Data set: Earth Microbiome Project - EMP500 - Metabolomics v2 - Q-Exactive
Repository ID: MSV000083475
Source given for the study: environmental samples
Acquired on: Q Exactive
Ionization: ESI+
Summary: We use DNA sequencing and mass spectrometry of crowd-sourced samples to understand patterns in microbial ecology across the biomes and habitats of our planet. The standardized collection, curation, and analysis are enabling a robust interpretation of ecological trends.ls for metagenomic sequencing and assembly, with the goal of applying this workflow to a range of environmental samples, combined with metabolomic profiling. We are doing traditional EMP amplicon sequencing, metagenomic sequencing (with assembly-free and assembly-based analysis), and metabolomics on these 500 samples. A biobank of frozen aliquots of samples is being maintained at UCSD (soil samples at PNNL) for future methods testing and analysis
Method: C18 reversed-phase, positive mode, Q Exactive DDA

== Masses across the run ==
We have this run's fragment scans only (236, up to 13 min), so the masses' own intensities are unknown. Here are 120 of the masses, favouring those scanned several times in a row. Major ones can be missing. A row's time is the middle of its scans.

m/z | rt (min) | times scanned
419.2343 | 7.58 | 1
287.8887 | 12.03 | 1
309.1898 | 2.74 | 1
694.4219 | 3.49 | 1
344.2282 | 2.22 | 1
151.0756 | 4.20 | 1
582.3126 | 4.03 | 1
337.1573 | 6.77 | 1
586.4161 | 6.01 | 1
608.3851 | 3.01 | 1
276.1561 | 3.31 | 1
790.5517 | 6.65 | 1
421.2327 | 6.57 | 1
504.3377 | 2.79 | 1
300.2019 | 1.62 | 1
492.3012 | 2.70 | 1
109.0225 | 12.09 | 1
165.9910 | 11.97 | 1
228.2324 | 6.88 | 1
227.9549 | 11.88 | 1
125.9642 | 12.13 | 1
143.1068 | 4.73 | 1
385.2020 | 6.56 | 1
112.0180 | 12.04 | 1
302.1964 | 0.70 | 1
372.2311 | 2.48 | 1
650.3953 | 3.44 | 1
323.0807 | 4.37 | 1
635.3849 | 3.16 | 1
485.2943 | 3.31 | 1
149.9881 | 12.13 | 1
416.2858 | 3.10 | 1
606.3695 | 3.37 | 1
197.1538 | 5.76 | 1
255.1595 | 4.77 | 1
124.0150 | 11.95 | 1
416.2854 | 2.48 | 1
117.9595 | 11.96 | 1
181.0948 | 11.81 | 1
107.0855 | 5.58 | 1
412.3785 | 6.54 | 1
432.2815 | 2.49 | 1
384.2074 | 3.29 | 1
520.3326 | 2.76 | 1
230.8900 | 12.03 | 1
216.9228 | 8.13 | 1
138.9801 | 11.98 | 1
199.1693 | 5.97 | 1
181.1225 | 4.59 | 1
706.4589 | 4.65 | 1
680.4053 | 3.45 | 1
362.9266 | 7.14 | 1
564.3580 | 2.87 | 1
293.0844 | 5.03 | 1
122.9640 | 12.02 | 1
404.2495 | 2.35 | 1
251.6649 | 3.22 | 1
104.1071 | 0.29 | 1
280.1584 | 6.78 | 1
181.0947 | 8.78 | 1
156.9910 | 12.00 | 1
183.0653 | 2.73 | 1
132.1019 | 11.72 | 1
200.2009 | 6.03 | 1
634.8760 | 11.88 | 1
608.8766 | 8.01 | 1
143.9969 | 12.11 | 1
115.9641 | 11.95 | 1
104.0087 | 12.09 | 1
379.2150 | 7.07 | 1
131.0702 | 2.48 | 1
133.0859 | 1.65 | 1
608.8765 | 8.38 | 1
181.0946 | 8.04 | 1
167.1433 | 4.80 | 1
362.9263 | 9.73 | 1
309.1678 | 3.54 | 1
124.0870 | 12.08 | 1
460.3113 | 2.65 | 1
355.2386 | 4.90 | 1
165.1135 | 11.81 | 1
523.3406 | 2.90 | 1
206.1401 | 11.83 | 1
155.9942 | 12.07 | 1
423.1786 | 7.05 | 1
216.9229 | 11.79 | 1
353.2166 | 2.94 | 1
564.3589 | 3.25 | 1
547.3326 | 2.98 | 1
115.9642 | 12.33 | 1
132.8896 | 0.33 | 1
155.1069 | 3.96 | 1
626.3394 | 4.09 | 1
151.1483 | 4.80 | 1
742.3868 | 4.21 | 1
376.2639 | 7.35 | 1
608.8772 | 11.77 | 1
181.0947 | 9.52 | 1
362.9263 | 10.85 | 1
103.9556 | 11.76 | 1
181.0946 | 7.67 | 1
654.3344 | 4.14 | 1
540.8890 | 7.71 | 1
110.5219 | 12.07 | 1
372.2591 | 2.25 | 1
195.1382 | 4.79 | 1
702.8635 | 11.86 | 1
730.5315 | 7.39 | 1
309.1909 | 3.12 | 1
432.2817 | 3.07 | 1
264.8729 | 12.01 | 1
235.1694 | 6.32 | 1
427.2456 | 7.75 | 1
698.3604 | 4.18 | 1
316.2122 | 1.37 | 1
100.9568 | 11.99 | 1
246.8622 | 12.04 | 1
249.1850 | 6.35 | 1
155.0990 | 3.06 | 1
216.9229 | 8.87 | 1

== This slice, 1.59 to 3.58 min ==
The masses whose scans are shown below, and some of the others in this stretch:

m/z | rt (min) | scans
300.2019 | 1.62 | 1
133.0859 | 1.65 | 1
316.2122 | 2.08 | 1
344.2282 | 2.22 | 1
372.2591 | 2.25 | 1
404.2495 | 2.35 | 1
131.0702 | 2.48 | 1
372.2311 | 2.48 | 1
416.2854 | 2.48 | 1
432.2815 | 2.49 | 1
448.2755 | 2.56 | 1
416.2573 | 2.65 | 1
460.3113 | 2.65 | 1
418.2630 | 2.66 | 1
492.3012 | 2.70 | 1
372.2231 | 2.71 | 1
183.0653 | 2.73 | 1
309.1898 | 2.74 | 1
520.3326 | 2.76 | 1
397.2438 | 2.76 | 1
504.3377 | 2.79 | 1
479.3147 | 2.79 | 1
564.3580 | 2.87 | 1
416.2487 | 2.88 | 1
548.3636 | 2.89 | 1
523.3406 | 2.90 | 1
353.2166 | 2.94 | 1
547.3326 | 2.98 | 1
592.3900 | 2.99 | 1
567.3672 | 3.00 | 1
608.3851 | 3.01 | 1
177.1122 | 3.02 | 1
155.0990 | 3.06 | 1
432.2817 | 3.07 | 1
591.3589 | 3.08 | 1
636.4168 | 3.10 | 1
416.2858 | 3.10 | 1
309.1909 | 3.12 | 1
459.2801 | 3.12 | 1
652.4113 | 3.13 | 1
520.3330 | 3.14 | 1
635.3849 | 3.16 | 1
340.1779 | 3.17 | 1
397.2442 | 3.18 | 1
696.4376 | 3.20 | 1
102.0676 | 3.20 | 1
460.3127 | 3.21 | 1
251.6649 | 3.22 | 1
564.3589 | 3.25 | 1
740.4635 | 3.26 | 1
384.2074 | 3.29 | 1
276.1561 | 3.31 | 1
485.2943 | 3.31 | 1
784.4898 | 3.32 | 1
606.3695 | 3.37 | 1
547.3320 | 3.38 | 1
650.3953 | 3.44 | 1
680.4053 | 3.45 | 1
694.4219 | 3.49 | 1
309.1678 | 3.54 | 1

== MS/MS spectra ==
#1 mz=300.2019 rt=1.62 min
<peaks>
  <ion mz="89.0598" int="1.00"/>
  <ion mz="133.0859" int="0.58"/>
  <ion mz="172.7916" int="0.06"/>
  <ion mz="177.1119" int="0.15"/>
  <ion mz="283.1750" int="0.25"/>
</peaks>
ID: Hexaethylene glycol, OCCOCCOCCOCCOCCOCCO; C12H26O7, [M+NH4]+. No standard was run. (p = 0.94). Class: Organooxygen compounds.
Annotated peaks: 89.0598 C4H9O2+; 133.0859 C6H13O3+; 283.1750 C12H27O7+ (NH3 lost)
Candidates for C12H26O7 [M+NH4]+, with the chance of each: Hexaethylene glycol, OCCOCCOCCOCCOCCOCCO 0.94; not listed 0.06

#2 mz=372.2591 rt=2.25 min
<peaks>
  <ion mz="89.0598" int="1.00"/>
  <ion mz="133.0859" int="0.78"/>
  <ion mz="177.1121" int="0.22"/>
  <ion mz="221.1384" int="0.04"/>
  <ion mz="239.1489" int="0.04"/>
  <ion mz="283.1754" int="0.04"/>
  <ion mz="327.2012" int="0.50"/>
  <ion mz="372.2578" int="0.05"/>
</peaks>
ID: Likely formula C16H34O8 ([M+NH4]+, ion C16H38NO8+). (p = 0.96).
Annotated peaks: 89.0598 C4H9O2+; 133.0859 C6H13O3+; 177.1121 C8H17O4+; 239.1489 C10H23O6+; 327.2012 C14H31O8+ (C2H7N lost); 372.2578 C16H38NO8+ precursor
Candidates for C16H34O8 [M+NH4]+, with the chance of each: CCOCCOCCOCCOCCOCCOCCOCCO 0.20; not listed 0.80

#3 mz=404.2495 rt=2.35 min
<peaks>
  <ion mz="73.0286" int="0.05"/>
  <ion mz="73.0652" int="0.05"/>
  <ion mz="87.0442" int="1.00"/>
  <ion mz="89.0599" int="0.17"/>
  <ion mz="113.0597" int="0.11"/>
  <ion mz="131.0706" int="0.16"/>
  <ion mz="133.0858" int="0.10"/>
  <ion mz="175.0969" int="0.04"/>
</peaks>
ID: Composition C16H38NO10+; not identified further. Another ion of the same compound would help confirm this. (p = 0.92).
Annotated peaks: 73.0286 C3H5O2+; 73.0652 C4H9O+; 87.0442 C4H7O2+; 89.0599 C4H9O2+; 113.0597 C6H9O2+; 131.0706 C6H11O3+; 133.0858 C6H13O3+; 175.0969 C8H15O4+

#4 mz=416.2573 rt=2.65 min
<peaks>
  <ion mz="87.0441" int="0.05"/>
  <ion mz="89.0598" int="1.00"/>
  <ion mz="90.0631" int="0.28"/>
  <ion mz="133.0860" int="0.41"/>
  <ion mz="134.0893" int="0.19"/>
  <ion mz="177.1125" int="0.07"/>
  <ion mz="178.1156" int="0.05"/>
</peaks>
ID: Likely Nonaethylene glycol, OCCOCCOCCOCCOCCOCCOCCOCCOCCO (C18H38O10, [M+H]+). The selected precursor is its M+1 isotope peak. (p = 0.85)

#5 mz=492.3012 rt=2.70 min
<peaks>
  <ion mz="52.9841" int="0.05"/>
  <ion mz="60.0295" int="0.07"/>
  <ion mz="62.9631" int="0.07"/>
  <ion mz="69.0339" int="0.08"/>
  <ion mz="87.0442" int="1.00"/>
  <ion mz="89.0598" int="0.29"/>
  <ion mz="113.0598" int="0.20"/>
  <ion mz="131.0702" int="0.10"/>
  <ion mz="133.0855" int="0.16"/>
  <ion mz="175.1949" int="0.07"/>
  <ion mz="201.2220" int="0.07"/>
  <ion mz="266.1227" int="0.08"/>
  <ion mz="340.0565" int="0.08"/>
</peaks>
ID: [M+NH4]+ of C20H42O12; a weak lead is OCCOCCOCCOCCOCCOOCCOCCOCCOCCOCCO or something close to it. (p = 0.52).
Annotated peaks: 69.0339 C4H5O+; 87.0442 C4H7O2+; 89.0598 C4H9O2+; 113.0598 C6H9O2+; 131.0702 C6H11O3+; 133.0855 C6H13O3+; 201.2220 C13H29O+; 266.1227 C10H20NO7+
Candidates for C20H42O12 [M+NH4]+, with the chance of each: OCCOCCOCCOCCOCCOOCCOCCOCCOCCOCCO 0.19; not listed 0.81

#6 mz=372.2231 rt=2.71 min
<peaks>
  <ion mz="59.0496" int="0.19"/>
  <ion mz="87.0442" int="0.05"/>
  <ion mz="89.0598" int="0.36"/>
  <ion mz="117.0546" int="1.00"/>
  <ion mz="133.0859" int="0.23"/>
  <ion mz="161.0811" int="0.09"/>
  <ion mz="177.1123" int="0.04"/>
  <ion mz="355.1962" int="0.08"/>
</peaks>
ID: Likely COC(=O)COCCOCCOCCOCCOCCOCCO (C15H30O9, [M+NH4]+). (p = 0.73). Class: Carboxylic acids and derivatives.
Annotated peaks: 59.0496 C3H7O+; 87.0442 C4H7O2+; 89.0598 C4H9O2+; 117.0546 C5H9O3+; 133.0859 C6H13O3+; 161.0811 C7H13O4+; 177.1123 C8H17O4+; 355.1962 C15H31O9+ (NH3 lost)
Candidates for C15H30O9 [M+NH4]+, with the chance of each: COC(=O)COCCOCCOCCOCCOCCOCCO 0.73; O=C(O)CCOCCOCCOCCOCCOCCOCCO 0.05; not listed 0.22

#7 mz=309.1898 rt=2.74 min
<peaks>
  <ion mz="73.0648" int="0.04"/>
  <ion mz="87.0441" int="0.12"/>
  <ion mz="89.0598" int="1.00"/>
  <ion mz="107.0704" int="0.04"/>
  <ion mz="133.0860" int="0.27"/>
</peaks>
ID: Likely formula C14H28O7 ([M+H]+, ion C14H29O7+). (p = 0.91).
Annotated peaks: 87.0441 C4H7O2+; 89.0598 C4H9O2+; 107.0704 C4H11O3+; 133.0860 C6H13O3+
Candidates, with the chance of each: 21-Crown-7, C1COCCOCCOCCOCCOCCOCCO1 as [M+H]+ 0.41; heptaethylene glycol, OCCOCCOCCOCCOCCOCCOCCO as [M+H-H2O]+ 0.40; not listed 0.19

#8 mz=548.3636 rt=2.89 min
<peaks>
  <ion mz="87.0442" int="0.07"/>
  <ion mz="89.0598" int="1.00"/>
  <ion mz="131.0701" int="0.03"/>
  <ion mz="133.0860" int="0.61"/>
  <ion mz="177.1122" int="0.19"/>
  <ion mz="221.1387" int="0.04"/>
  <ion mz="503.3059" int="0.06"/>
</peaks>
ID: Likely formula C24H50O12 ([M+NH4]+, ion C24H54NO12+). (p = 0.95).
Annotated peaks: 87.0442 C4H7O2+; 89.0598 C4H9O2+; 133.0860 C6H13O3+; 177.1122 C8H17O4+; 503.3059 C22H47O12+ (C2H7N lost)
Candidates for C24H50O12 [M+NH4]+, with the chance of each: CCOCCOCCOCCOCCOCCOCCOCCOCCOCCOCCOCCO (in silico) 0.13; not listed 0.87

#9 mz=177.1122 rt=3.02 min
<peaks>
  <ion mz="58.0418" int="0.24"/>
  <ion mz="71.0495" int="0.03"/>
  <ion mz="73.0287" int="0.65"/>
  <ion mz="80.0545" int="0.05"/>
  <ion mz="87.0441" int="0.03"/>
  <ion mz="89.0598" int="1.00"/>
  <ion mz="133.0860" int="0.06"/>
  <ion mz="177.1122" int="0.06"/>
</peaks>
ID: Composition C8H17O4+; not identified further. (p = 1.00).
Annotated peaks: 73.0287 C3H5O2+; 89.0598 C4H9O2+ (C4H8O2 lost); 133.0860 C6H13O3+ (C2H4O lost); 177.1122 C8H17O4+ precursor

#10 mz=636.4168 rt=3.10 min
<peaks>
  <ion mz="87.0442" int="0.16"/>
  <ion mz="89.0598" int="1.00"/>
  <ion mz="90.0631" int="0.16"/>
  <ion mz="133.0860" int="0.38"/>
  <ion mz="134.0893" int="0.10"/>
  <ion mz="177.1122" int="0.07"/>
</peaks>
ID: Likely formula C28H58O14 ([M+NH4]+, ion C28H62NO14+). (p = 0.93).
Annotated peaks: 87.0442 C4H7O2+; 89.0598 C4H9O2+; 133.0860 C6H13O3+; 177.1122 C8H17O4+
Candidates for C28H58O14 [M+NH4]+, with the chance of each: CCOCCOCCOCCOCCOCCOCCOCCOCCOCCOCCOCCOCCOCCO 0.19; OCCOCCOCCOCCOCCOCCOCCCCOCCOCCOCCOCCOCCOCCO (in silico) 0.13; not listed 0.68

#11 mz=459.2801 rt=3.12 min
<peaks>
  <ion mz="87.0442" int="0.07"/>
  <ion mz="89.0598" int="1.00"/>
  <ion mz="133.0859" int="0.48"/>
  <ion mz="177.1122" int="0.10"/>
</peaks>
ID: Likely decaethylene glycol, OCCOCCOCCOCCOCCOCCOCCOCCOCCOCCO (C20H42O11, [M+H]+). (p = 0.71). Class: Organooxygen compounds.
Annotated peaks: 87.0442 C4H7O2+; 89.0598 C4H9O2+; 133.0859 C6H13O3+; 177.1122 C8H17O4+
Candidates for C20H42O11 [M+H]+, with the chance of each: decaethylene glycol, OCCOCCOCCOCCOCCOCCOCCOCCOCCOCCO 0.71; not listed 0.29

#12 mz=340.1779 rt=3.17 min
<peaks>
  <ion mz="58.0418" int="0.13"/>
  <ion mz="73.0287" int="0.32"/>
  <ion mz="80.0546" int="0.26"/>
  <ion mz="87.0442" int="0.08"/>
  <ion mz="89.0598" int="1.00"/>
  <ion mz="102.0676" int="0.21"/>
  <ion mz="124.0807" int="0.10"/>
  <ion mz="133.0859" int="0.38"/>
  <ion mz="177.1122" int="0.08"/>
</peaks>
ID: Small ions: 133.0859 C6H13O3+, 89.0598 C4H9O2+, 87.0442 C4H7O2+, 73.0287 C3H5O2+. Possible markers: 133.0859 (polyethylene glycol unit), 89.0598 (polyethylene glycol unit).

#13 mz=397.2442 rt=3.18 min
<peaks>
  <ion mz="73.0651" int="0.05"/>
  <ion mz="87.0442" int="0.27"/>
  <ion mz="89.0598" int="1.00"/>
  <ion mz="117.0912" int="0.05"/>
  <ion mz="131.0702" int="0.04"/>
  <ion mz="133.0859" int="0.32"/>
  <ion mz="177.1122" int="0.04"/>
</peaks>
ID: Ion formula probably C18H37O9+. (p = 0.90).
Annotated peaks: 73.0651 C4H9O+; 87.0442 C4H7O2+; 89.0598 C4H9O2+; 117.0912 C6H13O2+; 133.0859 C6H13O3+; 177.1122 C8H17O4+
Candidates, with the chance of each: Nonaethylene glycol, OCCOCCOCCOCCOCCOCCOCCOCCOCCO as [M+H-H2O]+ 0.29; C=COCCOCCOCCOCCOCCOCCOCCOCCO as [M+H]+ 0.23; 1,4,7,10,13,16,19,22,25-nonaoxacycloheptacosane, C1COCCOCCOCCOCCOCCOCCOCCOCCO1 as [M+H]+ 0.11; CCOCCOCCOCCOCCOCCOCCOCCC(=O)OC as [M+H]+ 0.06; not listed 0.31

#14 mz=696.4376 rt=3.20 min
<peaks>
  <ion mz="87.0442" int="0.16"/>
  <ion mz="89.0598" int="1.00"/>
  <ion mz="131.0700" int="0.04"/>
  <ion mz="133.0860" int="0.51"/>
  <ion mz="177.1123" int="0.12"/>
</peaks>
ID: Likely HO-PEG15-OH, OCCOCCOCCOCCOCCOCCOCCOCCOCCOCCOCCOCCOCCOCCOCCO (C30H62O16, [M+NH4]+). (p = 0.89).
Annotated peaks: 87.0442 C4H7O2+; 89.0598 C4H9O2+; 133.0860 C6H13O3+; 177.1123 C8H17O4+
Candidates for C30H62O16 [M+NH4]+, with the chance of each: HO-PEG15-OH, OCCOCCOCCOCCOCCOCCOCCOCCOCCOCCOCCOCCOCCOCCOCCO 0.89; not listed 0.11

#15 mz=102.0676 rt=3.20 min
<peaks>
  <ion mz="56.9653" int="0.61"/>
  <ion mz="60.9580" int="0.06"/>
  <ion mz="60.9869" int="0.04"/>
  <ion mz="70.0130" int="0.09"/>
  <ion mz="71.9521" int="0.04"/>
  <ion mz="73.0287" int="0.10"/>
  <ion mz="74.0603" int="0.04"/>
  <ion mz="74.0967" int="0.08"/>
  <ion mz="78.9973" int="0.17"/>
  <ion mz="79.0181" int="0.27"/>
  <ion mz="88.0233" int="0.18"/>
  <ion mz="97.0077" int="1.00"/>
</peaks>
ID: Small ions: 73.0287 C3H5O2+.

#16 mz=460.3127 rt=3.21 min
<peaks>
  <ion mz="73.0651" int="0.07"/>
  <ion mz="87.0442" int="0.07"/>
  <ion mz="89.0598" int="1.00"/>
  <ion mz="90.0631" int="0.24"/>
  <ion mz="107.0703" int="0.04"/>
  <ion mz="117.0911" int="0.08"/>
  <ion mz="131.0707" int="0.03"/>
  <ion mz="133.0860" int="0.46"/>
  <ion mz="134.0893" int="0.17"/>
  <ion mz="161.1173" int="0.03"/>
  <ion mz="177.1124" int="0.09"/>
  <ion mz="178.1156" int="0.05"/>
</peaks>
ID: Likely formula C20H42O10 ([M+NH4]+, ion C20H46NO10+). (p = 0.82).
Annotated peaks: 73.0651 C4H9O+; 87.0442 C4H7O2+; 89.0598 C4H9O2+; 117.0911 C6H13O2+; 133.0860 C6H13O3+; 177.1124 C8H17O4+
Candidates for C20H42O10 [M+NH4]+, with the chance of each: OCCOCCOCCOCCOCCCCOCCOCCOCCOCCO 0.45; PEG-10EO, CCOCCOCCOCCOCCOCCOCCOCCOCCOCCO 0.07; not listed 0.48

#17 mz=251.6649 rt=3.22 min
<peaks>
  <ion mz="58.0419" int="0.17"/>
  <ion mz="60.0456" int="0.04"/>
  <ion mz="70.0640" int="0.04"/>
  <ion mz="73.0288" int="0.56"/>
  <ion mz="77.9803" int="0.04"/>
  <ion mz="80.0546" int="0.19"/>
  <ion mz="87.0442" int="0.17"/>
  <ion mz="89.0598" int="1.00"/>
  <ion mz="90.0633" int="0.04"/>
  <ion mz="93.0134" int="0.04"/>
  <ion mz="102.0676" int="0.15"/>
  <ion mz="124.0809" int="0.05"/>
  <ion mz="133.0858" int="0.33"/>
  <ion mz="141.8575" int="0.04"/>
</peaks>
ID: No annotation.

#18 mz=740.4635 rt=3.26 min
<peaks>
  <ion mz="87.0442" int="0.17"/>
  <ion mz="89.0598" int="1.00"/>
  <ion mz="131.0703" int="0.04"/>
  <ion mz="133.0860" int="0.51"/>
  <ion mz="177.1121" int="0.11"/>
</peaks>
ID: Likely HO-PEG16-OH, OCCOCCOCCOCCOCCOCCOCCOCCOCCOCCOCCOCCOCCOCCOCCOCCO (C32H66O17, [M+NH4]+). (p = 0.84). Class: Organooxygen compounds.
Annotated peaks: 87.0442 C4H7O2+; 89.0598 C4H9O2+; 133.0860 C6H13O3+; 177.1121 C8H17O4+
Candidates for C32H66O17 [M+NH4]+, with the chance of each: HO-PEG16-OH, OCCOCCOCCOCCOCCOCCOCCOCCOCCOCCOCCOCCOCCOCCOCCOCCO 0.84; not listed 0.16

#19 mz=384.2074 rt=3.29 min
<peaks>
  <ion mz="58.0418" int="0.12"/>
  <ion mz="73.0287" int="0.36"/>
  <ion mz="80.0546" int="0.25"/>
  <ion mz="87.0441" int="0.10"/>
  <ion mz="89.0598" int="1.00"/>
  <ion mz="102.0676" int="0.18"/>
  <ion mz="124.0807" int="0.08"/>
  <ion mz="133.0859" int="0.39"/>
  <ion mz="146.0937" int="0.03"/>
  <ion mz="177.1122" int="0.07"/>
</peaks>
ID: Small ions: 133.0859 C6H13O3+, 89.0598 C4H9O2+, 87.0441 C4H7O2+, 73.0287 C3H5O2+. Possible markers: 133.0859 (polyethylene glycol unit), 89.0598 (polyethylene glycol unit).

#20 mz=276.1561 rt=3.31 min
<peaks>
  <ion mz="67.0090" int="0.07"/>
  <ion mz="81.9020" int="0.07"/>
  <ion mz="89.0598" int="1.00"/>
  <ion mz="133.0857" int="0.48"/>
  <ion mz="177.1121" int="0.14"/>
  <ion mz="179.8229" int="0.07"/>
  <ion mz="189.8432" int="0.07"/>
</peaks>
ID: Small ions: 133.0857 C6H13O3+, 89.0598 C4H9O2+. Possible markers: 133.0857 (polyethylene glycol unit), 89.0598 (polyethylene glycol unit). Ranked ion formulas (unconfirmed): C11H22N3O5+, score 0.08.

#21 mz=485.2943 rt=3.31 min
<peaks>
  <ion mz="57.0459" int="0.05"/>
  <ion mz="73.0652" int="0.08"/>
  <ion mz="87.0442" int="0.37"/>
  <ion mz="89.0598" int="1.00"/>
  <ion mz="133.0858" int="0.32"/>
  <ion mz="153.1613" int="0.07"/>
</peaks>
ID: Composition C22H45O11+; not identified further. (p = 0.97).
Annotated peaks: 73.0652 C4H9O+; 87.0442 C4H7O2+; 89.0598 C4H9O2+; 133.0858 C6H13O3+

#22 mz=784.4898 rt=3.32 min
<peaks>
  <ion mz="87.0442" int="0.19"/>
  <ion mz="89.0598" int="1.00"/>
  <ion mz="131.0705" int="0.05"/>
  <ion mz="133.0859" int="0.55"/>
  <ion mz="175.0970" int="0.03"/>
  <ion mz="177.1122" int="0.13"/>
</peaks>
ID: Likely HO-PEG17-OH, OCCOCCOCCOCCOCCOCCOCCOCCOCCOCCOCCOCCOCCOCCOCCOCCOCCO (C34H70O18, [M+NH4]+). (p = 0.87).
Annotated peaks: 87.0442 C4H7O2+; 89.0598 C4H9O2+; 131.0705 C6H11O3+; 133.0859 C6H13O3+; 177.1122 C8H17O4+
Candidates for C34H70O18 [M+NH4]+, with the chance of each: HO-PEG17-OH, OCCOCCOCCOCCOCCOCCOCCOCCOCCOCCOCCOCCOCCOCCOCCOCCOCCO 0.87; not listed 0.13

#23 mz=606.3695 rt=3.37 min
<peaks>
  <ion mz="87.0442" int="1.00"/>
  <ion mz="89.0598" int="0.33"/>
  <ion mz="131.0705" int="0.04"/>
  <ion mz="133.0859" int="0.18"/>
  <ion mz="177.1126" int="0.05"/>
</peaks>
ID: Likely formula C26H52O14 ([M+NH4]+, ion C26H56NO14+). (p = 1.00).
Annotated peaks: 87.0442 C4H7O2+; 89.0598 C4H9O2+; 131.0705 C6H11O3+; 133.0859 C6H13O3+; 177.1126 C8H17O4+
Candidates for C26H52O14 [M+NH4]+, with the chance of each: CC(=O)OCCOCCOCCOCCOCCOCCOCCOCCOCCOCCOCCOCCO (in silico) 0.23; not listed 0.77

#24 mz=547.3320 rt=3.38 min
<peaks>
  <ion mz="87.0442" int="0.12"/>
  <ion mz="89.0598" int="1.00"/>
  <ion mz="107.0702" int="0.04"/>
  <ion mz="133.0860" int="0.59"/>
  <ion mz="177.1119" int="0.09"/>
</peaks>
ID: Likely dodecaethylene glycol, OCCOCCOCCOCCOCCOCCOCCOCCOCCOCCOCCOCCO (C24H50O13, [M+H]+). (p = 0.84).
Annotated peaks: 87.0442 C4H7O2+; 89.0598 C4H9O2+; 133.0860 C6H13O3+; 177.1119 C8H17O4+
Candidates for C24H50O13 [M+H]+, with the chance of each: dodecaethylene glycol, OCCOCCOCCOCCOCCOCCOCCOCCOCCOCCOCCOCCO 0.84; not listed 0.16

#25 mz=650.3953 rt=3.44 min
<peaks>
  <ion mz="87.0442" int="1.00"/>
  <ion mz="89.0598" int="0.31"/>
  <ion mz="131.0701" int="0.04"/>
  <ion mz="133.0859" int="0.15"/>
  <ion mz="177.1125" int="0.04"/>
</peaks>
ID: Likely CC(=O)OCCOCCOCCOCCOCCOCCOCCOCCOCCOCCOCCOCCOCCO (C28H56O15, [M+NH4]+). (p = 0.75).
Annotated peaks: 87.0442 C4H7O2+; 89.0598 C4H9O2+; 131.0701 C6H11O3+; 133.0859 C6H13O3+
Candidates for C28H56O15 [M+NH4]+, with the chance of each: CC(=O)OCCOCCOCCOCCOCCOCCOCCOCCOCCOCCOCCOCCOCCO 0.75; not listed 0.25

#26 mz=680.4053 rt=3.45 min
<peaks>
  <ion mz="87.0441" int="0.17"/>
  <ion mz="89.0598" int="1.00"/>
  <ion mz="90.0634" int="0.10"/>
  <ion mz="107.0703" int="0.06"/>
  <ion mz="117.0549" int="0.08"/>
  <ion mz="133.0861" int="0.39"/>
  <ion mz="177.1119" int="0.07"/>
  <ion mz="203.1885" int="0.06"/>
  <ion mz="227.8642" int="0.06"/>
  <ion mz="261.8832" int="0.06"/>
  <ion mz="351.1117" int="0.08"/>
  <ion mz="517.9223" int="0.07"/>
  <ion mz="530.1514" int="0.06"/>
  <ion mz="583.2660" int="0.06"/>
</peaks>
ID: Likely formula C29H58O16 ([M+NH4]+, ion C29H62NO16+). (p = 0.80). Class: Carboxylic acids and derivatives.
Annotated peaks: 87.0441 C4H7O2+; 89.0598 C4H9O2+; 107.0703 C4H11O3+; 117.0549 C5H9O3+; 133.0861 C6H13O3+; 177.1119 C8H17O4+
Candidates for C29H58O16 [M+NH4]+, with the chance of each: O=C(O)CCOCCOCCOCCOCCOCCOCCOCCOCCOCCOCCOCCOCCOCCO 0.21; COC(=O)COCCOCCOCCOCCOCCOCCOCCOCCOCCOCCOCCOCCOCCO 0.11; O=COCCOCCOCCOCCOCCOCCOCCOCCOCCOCCOCCOCCOCCOCCO (in silico) 0.04; not listed 0.64

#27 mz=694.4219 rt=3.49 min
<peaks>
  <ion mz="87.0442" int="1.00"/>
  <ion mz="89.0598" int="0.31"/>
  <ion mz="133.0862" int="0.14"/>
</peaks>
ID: Likely formula C30H60O16 ([M+NH4]+, ion C30H64NO16+). (p = 0.98).
Annotated peaks: 87.0442 C4H7O2+; 89.0598 C4H9O2+; 133.0862 C6H13O3+
Candidates for C30H60O16 [M+NH4]+, with the chance of each: CC(=O)OCCOCCOCCOCCOCCOCCOCCOCCOCCOCCOCCOCCOCCOCCO (in silico) 0.18; not listed 0.82

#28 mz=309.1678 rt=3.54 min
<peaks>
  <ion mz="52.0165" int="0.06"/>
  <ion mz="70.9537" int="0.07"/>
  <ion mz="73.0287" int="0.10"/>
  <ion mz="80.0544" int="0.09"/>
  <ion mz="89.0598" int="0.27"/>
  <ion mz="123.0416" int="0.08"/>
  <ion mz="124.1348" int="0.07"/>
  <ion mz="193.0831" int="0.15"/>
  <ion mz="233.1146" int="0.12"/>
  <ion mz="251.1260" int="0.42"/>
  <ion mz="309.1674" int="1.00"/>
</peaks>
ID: Small ions: 89.0598 C4H9O2+, 73.0287 C3H5O2+. Possible markers: 89.0598 (polyethylene glycol unit).

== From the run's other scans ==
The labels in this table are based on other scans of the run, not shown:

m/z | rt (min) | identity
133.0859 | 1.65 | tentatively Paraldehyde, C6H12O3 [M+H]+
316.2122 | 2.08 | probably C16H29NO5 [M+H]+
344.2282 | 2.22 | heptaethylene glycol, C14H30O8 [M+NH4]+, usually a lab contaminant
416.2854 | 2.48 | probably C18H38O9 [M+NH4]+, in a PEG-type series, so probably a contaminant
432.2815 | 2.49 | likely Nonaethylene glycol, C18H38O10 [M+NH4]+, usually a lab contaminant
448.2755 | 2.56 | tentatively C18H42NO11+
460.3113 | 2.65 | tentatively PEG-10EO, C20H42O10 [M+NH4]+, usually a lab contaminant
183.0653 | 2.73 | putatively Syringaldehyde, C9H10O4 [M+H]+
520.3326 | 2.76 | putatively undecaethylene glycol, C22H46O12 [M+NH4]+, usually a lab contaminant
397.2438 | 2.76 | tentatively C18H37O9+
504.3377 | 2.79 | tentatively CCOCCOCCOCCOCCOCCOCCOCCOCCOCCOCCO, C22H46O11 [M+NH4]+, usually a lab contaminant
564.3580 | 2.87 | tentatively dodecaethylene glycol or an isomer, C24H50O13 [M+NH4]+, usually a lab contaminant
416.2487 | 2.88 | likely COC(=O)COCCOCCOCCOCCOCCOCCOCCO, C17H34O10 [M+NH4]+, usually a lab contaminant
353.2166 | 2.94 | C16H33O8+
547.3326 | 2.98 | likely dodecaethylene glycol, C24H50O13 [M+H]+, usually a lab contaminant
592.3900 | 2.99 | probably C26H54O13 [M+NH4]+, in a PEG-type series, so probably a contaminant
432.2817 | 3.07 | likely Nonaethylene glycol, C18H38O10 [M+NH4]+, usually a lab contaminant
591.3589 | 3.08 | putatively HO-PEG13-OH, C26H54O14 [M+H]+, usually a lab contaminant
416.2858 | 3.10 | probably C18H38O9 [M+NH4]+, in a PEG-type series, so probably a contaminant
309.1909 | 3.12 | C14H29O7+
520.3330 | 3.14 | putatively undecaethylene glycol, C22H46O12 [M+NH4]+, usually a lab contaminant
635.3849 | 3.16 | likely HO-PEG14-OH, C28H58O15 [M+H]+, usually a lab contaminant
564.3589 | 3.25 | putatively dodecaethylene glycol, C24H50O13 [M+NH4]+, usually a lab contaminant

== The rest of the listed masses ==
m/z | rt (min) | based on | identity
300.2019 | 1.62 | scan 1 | Hexaethylene glycol, C12H26O7 [M+NH4]+, usually a lab contaminant
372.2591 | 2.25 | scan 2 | probably C16H34O8 [M+NH4]+, in a PEG-type series, so probably a contaminant
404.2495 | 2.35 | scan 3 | probably C16H38NO10+
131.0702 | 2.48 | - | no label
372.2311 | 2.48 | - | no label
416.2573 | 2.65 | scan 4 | perhaps an isotope peak of C18H39O10+
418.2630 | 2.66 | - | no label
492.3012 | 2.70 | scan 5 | tentatively OCCOCCOCCOCCOCCOOCCOCCOCCOCCOCCO or an isomer, C20H42O12 [M+NH4]+, usually a lab contaminant
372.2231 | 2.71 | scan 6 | likely COC(=O)COCCOCCOCCOCCOCCOCCO, C15H30O9 [M+NH4]+, usually a lab contaminant
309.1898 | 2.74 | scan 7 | probably C14H28O7 [M+H]+
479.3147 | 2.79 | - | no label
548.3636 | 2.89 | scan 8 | probably C24H50O12 [M+NH4]+, in a PEG-type series, so probably a contaminant
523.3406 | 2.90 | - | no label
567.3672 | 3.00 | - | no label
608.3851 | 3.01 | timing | probably [M+NH4]+ of the molecule that gives 591.3589 (putatively HO-PEG13-OH), usually a lab contaminant
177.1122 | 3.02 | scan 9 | C8H17O4+
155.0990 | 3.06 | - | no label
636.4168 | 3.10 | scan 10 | probably C28H58O14 [M+NH4]+, in a PEG-type series, so probably a contaminant
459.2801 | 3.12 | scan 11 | likely decaethylene glycol, C20H42O11 [M+H]+, usually a lab contaminant
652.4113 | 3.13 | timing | probably [M+NH4]+ of the molecule that gives 635.3849 (likely HO-PEG14-OH), usually a lab contaminant
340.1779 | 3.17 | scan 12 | no label
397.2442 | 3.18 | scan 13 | tentatively C18H37O9+
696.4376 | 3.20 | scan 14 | likely HO-PEG15-OH, C30H62O16 [M+NH4]+, usually a lab contaminant
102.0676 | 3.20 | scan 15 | no label
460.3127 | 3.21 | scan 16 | probably C20H42O10 [M+NH4]+, in a PEG-type series, so probably a contaminant
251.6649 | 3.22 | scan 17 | no label
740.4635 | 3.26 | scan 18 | likely HO-PEG16-OH, C32H66O17 [M+NH4]+, usually a lab contaminant
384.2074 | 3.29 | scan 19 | no label
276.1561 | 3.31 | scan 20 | no label
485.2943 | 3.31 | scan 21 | C22H45O11+
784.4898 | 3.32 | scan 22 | likely HO-PEG17-OH, C34H70O18 [M+NH4]+, usually a lab contaminant
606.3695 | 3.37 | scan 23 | probably C26H52O14 [M+NH4]+
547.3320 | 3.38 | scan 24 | likely dodecaethylene glycol, C24H50O13 [M+H]+, usually a lab contaminant
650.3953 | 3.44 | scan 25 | likely CC(=O)OCCOCCOCCOCCOCCOCCOCCOCCOCCOCCOCCOCCOCCO, C28H56O15 [M+NH4]+, usually a lab contaminant
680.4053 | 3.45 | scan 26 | probably C29H58O16 [M+NH4]+
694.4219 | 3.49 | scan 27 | probably C30H60O16 [M+NH4]+
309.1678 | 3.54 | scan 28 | no label

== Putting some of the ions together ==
- At 3.08 min, 2 masses probably come from one molecule, putatively HO-PEG13-OH (C26H54O14), usually a lab contaminant: 591.3589 [M+H]+ and 608.3851 [M+NH4]+.
- At 3.16 min, 2 masses probably come from one molecule, likely HO-PEG14-OH (C28H58O15), usually a lab contaminant: 635.3849 [M+H]+ and 652.4113 [M+NH4]+.